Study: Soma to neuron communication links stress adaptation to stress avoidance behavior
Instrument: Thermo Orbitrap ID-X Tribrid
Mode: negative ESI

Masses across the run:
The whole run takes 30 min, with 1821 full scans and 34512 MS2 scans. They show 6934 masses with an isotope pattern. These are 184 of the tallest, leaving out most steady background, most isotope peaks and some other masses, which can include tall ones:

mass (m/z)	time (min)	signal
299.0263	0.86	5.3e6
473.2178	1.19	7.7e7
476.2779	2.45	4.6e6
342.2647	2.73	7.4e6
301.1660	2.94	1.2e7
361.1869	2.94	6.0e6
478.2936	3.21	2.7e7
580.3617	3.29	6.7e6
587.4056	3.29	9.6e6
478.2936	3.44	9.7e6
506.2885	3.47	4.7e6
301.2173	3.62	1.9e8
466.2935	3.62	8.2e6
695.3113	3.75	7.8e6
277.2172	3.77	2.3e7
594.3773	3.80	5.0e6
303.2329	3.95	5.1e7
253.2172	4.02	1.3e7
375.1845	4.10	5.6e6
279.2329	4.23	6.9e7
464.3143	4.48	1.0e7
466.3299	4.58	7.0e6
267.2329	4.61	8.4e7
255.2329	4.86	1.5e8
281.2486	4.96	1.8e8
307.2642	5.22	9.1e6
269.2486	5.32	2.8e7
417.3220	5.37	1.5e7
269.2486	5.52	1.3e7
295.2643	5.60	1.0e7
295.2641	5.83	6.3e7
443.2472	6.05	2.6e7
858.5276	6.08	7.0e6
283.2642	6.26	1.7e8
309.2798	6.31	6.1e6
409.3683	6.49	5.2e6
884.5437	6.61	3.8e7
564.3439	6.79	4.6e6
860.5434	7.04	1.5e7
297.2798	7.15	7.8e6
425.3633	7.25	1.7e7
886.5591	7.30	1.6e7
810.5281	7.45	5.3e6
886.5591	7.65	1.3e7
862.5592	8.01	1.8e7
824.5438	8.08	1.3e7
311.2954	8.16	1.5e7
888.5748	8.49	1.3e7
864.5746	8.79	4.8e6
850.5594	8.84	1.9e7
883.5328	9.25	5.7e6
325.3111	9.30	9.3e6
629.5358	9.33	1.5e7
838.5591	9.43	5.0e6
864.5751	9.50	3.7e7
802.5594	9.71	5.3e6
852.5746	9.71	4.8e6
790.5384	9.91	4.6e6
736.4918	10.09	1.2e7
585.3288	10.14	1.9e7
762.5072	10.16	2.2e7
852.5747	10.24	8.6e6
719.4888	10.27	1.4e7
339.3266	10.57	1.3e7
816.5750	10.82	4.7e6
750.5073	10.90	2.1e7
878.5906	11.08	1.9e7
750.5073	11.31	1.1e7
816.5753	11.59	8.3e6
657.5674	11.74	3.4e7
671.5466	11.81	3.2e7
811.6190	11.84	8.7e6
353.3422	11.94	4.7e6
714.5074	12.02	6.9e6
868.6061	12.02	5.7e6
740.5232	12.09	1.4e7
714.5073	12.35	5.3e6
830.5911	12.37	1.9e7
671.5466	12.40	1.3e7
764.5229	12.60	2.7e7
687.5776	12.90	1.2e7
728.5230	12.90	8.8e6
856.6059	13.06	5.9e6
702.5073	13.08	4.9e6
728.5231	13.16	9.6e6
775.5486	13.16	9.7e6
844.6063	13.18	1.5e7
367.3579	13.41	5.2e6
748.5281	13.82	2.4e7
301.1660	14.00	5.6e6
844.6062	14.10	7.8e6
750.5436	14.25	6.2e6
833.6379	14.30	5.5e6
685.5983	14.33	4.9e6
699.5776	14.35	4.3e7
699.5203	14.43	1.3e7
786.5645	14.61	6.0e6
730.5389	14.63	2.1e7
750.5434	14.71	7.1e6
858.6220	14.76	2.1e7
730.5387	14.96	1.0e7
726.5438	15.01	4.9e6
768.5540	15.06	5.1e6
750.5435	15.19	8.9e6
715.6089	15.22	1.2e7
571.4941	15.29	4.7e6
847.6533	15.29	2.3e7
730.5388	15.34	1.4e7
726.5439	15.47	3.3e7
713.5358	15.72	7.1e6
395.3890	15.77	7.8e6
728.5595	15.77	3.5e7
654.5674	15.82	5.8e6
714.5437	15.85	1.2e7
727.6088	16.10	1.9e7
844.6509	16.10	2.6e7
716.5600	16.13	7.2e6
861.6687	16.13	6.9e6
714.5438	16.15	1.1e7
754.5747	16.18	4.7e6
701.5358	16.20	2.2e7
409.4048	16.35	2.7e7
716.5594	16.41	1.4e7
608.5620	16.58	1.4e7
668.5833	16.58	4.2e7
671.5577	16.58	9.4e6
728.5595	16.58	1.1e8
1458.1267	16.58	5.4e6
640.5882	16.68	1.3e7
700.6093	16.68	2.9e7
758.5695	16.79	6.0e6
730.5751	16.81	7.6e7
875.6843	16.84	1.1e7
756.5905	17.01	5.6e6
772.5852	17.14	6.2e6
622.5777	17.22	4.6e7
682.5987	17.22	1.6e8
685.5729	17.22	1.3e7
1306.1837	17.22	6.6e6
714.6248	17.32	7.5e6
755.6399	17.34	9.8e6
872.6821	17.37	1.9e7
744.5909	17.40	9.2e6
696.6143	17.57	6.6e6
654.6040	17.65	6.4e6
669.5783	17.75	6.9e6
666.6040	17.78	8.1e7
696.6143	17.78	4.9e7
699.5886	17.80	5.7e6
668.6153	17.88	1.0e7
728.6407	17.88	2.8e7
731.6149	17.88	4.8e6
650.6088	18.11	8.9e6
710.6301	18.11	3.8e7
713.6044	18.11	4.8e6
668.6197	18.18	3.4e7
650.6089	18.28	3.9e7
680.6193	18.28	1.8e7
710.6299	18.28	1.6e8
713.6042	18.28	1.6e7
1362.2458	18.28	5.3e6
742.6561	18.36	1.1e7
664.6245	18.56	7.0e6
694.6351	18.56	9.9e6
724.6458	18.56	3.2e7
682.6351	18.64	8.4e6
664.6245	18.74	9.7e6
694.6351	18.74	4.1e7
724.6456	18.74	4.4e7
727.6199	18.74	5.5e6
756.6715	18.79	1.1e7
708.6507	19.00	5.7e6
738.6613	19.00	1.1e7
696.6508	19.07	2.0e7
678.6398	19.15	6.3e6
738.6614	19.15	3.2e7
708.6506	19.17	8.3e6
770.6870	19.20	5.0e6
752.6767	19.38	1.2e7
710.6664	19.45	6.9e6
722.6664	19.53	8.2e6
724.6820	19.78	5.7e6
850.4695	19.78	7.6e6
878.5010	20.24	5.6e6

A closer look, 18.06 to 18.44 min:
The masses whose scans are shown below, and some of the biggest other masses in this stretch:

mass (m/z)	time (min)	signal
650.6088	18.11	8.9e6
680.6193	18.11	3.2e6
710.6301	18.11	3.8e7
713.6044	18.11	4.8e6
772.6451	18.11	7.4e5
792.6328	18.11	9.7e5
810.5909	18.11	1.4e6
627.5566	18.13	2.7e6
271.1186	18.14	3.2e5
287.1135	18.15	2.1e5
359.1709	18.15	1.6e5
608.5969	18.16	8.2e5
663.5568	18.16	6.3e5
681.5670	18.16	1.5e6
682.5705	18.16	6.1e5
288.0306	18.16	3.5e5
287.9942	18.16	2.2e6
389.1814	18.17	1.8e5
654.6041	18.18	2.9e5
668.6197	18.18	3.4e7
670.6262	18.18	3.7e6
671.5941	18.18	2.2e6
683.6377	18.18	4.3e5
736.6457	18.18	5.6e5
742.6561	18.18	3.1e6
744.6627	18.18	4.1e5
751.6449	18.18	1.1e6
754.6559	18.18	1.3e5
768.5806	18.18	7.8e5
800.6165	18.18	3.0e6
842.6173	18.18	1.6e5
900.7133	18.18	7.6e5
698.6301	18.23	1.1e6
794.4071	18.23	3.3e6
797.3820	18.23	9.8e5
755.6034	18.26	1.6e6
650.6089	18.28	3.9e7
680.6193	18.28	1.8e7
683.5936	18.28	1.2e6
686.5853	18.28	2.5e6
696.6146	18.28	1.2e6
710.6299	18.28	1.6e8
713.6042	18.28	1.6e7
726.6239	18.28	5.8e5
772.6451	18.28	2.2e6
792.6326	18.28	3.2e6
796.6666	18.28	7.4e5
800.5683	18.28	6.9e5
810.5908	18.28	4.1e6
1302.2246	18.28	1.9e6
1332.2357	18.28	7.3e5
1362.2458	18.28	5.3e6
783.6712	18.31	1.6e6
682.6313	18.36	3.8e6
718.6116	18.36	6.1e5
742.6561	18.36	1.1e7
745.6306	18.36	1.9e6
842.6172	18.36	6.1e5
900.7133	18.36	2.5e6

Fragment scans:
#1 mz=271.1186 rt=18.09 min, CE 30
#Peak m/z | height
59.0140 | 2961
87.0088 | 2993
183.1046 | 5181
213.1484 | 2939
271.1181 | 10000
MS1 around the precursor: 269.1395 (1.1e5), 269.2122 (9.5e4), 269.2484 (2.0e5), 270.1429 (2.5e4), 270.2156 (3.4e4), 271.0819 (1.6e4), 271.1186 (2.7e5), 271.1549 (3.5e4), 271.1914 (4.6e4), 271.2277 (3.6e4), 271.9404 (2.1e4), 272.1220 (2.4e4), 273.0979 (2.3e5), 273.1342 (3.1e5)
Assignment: Ion formula probably C13H19O6-. A better scan would help confirm this.

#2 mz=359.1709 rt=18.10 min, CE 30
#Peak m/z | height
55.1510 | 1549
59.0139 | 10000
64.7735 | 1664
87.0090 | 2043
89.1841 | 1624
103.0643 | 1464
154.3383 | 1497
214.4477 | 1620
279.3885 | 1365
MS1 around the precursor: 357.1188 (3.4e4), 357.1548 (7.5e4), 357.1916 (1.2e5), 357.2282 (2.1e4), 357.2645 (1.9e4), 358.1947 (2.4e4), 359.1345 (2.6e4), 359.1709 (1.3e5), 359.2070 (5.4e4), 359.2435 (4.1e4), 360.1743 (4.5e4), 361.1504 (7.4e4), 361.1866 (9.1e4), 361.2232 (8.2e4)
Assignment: Ion formula probably C17H27O8-.

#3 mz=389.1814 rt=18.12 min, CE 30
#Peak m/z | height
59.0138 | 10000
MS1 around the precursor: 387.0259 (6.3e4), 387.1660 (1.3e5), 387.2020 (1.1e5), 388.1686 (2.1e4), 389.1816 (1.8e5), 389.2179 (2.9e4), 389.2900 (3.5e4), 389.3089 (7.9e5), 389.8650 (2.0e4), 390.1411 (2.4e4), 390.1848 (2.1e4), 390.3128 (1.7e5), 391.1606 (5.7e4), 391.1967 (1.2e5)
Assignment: The ion is C18H29O9-.

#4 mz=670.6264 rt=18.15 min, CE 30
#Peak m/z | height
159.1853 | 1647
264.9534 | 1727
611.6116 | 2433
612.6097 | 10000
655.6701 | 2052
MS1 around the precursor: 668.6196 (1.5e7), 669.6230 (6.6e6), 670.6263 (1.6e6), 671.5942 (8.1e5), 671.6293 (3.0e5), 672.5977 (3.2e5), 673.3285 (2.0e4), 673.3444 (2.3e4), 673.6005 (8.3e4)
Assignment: Likely inorganic or metal-containing ion.

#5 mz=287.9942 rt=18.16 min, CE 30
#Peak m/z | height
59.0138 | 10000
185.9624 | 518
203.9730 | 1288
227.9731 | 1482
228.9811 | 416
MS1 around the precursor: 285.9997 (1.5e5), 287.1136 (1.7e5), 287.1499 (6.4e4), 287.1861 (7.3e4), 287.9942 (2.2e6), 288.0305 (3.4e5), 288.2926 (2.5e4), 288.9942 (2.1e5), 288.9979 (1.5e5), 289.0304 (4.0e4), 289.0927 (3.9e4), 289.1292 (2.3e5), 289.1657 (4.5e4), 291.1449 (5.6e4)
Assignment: Losses from the precursor: C2H4O2 to 227.9731. Candidate ion formulas, none certain: C8H8N3O5P2- 0.73; C6H11NO8PS- 0.15. If right, neutral C8H9N3O5P2, [M-H]-. Under C8H8N3O5P2-: peaks explained: 227.9731 C6H4N3O3P2-, 203.9730 C4H4N3O3P2-, 59.0138 C2H3O2-.

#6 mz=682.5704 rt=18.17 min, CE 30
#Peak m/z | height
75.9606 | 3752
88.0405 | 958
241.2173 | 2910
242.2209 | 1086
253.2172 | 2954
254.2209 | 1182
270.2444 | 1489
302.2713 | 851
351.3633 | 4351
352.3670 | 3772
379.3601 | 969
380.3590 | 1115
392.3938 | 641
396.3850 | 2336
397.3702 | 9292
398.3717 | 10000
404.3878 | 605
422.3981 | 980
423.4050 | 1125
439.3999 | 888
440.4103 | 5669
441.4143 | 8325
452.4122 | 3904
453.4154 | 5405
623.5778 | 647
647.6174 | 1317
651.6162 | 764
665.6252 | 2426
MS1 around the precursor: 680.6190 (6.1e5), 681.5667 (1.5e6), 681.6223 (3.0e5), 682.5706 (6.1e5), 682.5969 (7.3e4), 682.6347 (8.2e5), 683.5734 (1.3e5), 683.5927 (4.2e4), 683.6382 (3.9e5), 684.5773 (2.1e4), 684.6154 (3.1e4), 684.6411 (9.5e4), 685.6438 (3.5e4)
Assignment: Unassigned. The spectrum may be mixed.

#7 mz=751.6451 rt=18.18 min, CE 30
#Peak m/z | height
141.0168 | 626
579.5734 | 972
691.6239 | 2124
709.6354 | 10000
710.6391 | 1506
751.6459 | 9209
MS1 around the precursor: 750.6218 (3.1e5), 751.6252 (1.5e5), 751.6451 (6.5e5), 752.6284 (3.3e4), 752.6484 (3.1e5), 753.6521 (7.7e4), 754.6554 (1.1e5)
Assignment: Assigned ions: 709.6354 C44H85O6-, 691.6239 C44H83O5-, 579.5734 C38H75O3-. The ion is C46H87O7-.

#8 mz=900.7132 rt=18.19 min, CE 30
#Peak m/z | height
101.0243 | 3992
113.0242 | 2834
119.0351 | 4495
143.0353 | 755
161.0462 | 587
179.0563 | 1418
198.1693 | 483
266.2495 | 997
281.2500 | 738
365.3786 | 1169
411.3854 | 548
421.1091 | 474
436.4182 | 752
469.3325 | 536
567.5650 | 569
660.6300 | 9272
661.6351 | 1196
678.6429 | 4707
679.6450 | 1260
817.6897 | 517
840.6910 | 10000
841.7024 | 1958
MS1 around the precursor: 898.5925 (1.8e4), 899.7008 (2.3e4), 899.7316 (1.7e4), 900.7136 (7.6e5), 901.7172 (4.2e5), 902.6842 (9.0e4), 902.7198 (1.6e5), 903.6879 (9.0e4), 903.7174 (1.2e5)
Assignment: Ion C51H98NO11-, likely [M+CH3COO]- of C49H95NO9; structure open.

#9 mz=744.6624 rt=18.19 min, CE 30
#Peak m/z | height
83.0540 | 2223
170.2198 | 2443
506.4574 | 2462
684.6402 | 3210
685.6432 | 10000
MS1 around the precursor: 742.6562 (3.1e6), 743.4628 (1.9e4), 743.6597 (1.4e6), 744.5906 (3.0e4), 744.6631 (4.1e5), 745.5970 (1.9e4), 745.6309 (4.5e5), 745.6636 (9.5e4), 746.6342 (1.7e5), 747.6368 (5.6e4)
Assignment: Ion formula probably C44H88NO7-. What was isolated is the M+2 isotope of that ion.

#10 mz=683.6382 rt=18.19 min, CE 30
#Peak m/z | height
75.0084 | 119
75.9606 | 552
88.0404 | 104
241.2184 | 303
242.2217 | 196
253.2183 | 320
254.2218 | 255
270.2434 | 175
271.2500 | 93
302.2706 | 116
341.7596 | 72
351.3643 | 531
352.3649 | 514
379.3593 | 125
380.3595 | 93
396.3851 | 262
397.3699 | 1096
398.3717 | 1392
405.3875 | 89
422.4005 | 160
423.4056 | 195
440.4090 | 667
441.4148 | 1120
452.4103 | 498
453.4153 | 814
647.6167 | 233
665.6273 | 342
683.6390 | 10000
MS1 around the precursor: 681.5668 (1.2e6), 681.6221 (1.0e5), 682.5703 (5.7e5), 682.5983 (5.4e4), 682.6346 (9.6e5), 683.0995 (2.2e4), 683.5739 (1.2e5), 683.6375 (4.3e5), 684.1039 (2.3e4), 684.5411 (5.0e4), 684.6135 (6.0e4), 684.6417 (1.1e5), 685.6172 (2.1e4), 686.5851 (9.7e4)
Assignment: Losses from the precursor: H2O to 665.6273, 2 H2O to 647.6167. The ion is C42H84NO5-. What was isolated is the M+1 isotope of that ion.

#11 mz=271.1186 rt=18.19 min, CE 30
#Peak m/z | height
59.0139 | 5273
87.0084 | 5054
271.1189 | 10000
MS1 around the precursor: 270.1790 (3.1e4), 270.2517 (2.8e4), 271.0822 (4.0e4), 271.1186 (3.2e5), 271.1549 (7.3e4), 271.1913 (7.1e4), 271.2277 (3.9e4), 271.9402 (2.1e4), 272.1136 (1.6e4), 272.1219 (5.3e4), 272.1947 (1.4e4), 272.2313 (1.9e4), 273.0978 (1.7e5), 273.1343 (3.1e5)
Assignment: Fragment formulas: 87.0084 C3H3O3-, 59.0139 C2H3O2-. The ion is C13H19O6-.

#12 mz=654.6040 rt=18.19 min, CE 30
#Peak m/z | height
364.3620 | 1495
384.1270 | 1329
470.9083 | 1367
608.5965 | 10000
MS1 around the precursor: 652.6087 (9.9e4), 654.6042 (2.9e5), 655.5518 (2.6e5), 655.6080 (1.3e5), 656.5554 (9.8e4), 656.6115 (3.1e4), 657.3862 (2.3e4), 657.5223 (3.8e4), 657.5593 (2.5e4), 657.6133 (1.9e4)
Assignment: The ion is C40H80NO5-.

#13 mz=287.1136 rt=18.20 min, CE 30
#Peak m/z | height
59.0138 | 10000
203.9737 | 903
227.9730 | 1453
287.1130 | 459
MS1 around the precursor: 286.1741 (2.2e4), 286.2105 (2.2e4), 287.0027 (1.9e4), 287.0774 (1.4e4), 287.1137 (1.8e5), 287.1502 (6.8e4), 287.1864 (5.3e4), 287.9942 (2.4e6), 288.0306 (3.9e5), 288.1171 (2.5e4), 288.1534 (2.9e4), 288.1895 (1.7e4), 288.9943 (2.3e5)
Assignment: Ion formula probably C13H19O7-.

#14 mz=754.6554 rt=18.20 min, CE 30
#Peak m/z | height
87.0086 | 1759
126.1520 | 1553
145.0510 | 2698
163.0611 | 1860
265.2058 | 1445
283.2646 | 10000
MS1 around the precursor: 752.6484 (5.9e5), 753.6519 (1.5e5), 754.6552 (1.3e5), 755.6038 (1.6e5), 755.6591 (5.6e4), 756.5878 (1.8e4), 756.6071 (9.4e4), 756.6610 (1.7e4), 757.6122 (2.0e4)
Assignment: Formula C43H85NO5 ([M+CH3COO]-), rings plus double bonds: 2. No structure assigned.

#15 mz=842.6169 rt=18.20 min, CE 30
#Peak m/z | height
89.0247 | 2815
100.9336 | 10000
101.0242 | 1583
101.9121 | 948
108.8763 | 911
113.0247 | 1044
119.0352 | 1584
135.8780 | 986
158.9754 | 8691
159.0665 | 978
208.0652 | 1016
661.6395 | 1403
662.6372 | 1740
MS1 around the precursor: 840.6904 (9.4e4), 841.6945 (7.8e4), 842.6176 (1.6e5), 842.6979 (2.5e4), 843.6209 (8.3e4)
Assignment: Not annotated.

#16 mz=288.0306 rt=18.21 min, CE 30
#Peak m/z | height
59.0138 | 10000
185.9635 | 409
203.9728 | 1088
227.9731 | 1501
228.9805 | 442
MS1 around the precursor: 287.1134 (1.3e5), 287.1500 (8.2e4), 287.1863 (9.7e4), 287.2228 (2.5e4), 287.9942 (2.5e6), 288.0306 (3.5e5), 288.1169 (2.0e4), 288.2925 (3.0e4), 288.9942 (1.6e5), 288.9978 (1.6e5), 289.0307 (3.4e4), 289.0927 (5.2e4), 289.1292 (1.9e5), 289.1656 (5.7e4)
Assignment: Candidate ion formulas, none certain: C7H15NO7PS- 0.09. The spectrum may be mixed.

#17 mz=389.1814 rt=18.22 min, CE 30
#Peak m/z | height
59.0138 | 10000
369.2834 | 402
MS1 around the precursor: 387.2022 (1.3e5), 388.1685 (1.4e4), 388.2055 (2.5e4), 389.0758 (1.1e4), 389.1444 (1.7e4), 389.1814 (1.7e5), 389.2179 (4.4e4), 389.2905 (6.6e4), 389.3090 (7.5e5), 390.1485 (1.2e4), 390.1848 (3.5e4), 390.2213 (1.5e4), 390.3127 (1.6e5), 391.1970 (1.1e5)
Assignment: The ion is C18H29O9-.

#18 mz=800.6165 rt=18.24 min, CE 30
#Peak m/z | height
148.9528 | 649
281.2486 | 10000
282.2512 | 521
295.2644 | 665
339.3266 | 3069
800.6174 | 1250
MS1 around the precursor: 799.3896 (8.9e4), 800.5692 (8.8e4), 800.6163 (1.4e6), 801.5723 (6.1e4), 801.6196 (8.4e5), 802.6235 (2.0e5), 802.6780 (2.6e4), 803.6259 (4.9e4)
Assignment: [M-H]- of PE 18:1_22:0, C45H88NO8P (rule-based lipid annotation). Double-bond positions are not determined.

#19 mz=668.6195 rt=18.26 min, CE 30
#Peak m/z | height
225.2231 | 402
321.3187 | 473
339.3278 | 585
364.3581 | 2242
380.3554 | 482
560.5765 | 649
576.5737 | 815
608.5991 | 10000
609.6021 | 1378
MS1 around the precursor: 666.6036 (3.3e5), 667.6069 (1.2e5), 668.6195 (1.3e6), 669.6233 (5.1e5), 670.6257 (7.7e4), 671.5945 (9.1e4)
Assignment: Lipid Cer 39:0;O2 (C39H79NO3, [M+CH3COO]-); chains and positions are not fixed.

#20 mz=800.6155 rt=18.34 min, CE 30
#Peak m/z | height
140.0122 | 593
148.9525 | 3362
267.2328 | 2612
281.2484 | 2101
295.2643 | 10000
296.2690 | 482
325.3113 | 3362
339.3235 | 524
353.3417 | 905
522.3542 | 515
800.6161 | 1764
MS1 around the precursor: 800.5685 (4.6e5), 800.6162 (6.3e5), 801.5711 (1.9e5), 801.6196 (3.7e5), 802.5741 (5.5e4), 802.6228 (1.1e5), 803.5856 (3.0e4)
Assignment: [M-H]- of PE 19:1_21:0, C45H88NO8P (rule-based lipid annotation).

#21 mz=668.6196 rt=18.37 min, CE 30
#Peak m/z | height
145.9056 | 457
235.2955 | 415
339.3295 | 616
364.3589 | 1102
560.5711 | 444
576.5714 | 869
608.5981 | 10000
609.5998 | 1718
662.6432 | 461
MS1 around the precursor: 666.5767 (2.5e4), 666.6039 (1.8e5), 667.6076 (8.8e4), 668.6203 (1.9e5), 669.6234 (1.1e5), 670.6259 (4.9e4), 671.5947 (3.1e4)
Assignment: Losses from the precursor: C2H4O2 to 608.5981. Tentatively the lipid Cer 39:0;O2 (C39H79NO3, [M+CH3COO]-). A better scan would help confirm this.

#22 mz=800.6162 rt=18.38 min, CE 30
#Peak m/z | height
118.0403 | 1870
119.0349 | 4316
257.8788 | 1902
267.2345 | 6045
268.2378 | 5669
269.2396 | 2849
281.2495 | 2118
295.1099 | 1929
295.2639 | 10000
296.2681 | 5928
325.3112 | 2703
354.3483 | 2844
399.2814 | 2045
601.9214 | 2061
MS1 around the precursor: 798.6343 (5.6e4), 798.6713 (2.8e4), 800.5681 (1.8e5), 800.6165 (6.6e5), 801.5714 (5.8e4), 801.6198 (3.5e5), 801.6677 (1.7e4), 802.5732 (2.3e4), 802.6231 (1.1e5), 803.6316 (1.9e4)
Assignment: Tentatively the lipid PE 40:1 (C45H88NO8P, [M-H]-).

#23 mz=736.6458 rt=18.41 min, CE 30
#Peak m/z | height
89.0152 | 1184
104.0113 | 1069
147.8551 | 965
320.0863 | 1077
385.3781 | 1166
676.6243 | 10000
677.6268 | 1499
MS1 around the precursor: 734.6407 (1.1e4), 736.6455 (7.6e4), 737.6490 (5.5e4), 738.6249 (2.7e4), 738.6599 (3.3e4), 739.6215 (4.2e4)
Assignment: Losses from the precursor: C2H4O2 to 676.6243. Probably Cer 43:2;O3, C43H83NO4, as [M+CH3COO]-.

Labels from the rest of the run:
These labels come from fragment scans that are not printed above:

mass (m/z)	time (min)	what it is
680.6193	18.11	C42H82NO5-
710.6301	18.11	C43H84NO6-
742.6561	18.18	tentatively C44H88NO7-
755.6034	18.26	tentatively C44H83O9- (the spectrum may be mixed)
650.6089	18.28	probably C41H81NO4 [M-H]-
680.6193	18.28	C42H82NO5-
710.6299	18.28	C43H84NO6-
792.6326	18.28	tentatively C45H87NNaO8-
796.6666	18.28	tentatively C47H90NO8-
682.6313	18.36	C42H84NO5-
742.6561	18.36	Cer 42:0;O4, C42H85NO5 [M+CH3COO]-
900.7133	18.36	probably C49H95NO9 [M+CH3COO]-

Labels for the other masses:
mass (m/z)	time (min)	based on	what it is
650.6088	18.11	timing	probably [M-H]- of the molecule that gives 710.6301 (C41H81NO4)
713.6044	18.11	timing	probably [M+NO3]- of the molecule that gives 710.6301 (C41H81NO4)
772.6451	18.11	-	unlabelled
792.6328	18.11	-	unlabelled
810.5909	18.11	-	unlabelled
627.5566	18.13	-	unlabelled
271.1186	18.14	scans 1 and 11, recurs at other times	tentatively C13H19O6- (perhaps background, or a peak's tail)
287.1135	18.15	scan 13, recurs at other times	tentatively C13H19O7- (perhaps background, or a peak's tail)
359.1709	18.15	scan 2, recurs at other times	tentatively C17H27O8- (perhaps background, or a peak's tail)
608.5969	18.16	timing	probably [M-H]- of the molecule that gives 668.6197 (Cer 39:0;O2)
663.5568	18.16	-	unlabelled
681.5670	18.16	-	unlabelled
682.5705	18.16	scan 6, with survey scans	probably an isotope peak of 681.5670
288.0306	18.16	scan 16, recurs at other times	unlabelled (perhaps background, or a peak's tail)
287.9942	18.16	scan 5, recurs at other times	unlabelled (perhaps background, or a peak's tail)
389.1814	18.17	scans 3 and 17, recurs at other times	C18H29O9- (perhaps background, or a peak's tail)
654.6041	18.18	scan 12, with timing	probably [M+HCOO]- of the molecule that gives 668.6197 (Cer 39:0;O2)
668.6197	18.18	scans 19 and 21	Cer 39:0;O2, C39H79NO3 [M+CH3COO]-
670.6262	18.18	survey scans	probably an isotope peak of 668.6197
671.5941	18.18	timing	probably [M+NO3]- of the molecule that gives 668.6197 (Cer 39:0;O2)
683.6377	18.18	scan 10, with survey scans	probably an isotope peak of 682.6348
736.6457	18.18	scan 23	likely Cer 43:2;O3, C43H83NO4 [M+CH3COO]-
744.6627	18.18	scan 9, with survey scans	probably an isotope peak of 742.6561
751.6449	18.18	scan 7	C46H87O7-
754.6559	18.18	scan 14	probably C43H85NO5 [M+CH3COO]-
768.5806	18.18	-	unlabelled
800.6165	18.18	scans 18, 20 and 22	PE 18:1_22:0, C45H88NO8P [M-H]-
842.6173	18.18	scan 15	unlabelled
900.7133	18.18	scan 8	probably C49H95NO9 [M+CH3COO]-
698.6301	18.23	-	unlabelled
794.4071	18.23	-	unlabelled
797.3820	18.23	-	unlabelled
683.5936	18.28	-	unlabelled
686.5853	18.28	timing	probably [M+Cl]- of the molecule that gives 650.6089 (C41H81NO4)
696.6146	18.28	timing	probably [M+HCOO]- of the molecule that gives 650.6089 (C41H81NO4)
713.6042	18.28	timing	probably [M+NO3]- of the molecule that gives 650.6089 (C41H81NO4)
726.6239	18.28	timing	probably [M+HCOO]- of the molecule that gives 680.6193 (C42H83NO5)
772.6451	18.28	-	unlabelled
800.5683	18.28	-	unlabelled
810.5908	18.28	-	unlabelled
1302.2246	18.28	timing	probably [2M-H]- of the molecule that gives 650.6089 (C41H81NO4)
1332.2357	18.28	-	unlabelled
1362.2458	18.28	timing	probably [2M-H]- of the molecule that gives 680.6193 (C42H83NO5)
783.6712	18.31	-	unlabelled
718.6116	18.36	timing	probably [M+Cl]- of the molecule that gives 742.6561 (Cer 42:0;O4)
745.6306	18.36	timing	probably [M+NO3]- of the molecule that gives 742.6561 (Cer 42:0;O4)
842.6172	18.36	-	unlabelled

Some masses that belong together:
- At 18.11 min, 3 masses probably come from one molecule, C41H81NO4: 710.6301 [M+CH3COO]-, 650.6088 [M-H]- and 713.6044 [M+NO3]-.
- At 18.18 min, 4 masses probably come from one molecule, Cer 39:0;O2 (C39H79NO3): 668.6197 [M+CH3COO]-, 608.5969 [M-H]-, 654.6041 [M+HCOO]- and 671.5941 [M+NO3]-.
- At 18.28 min, 5 masses probably come from one molecule, C41H81NO4: 650.6089 [M-H]-, 696.6146 [M+HCOO]-, 686.5853 [M+Cl]-, 713.6042 [M+NO3]- and 1302.2246 [2M-H]-.
- At 18.28 min, 3 masses probably come from one molecule, C42H83NO5: 680.6193 [M-H]-, 726.6239 [M+HCOO]- and 1362.2458 [2M-H]-.
- At 18.36 min, 3 masses probably come from one molecule, Cer 42:0;O4 (C42H85NO5): 742.6561 [M+CH3COO]-, 718.6116 [M+Cl]- and 745.6306 [M+NO3]-.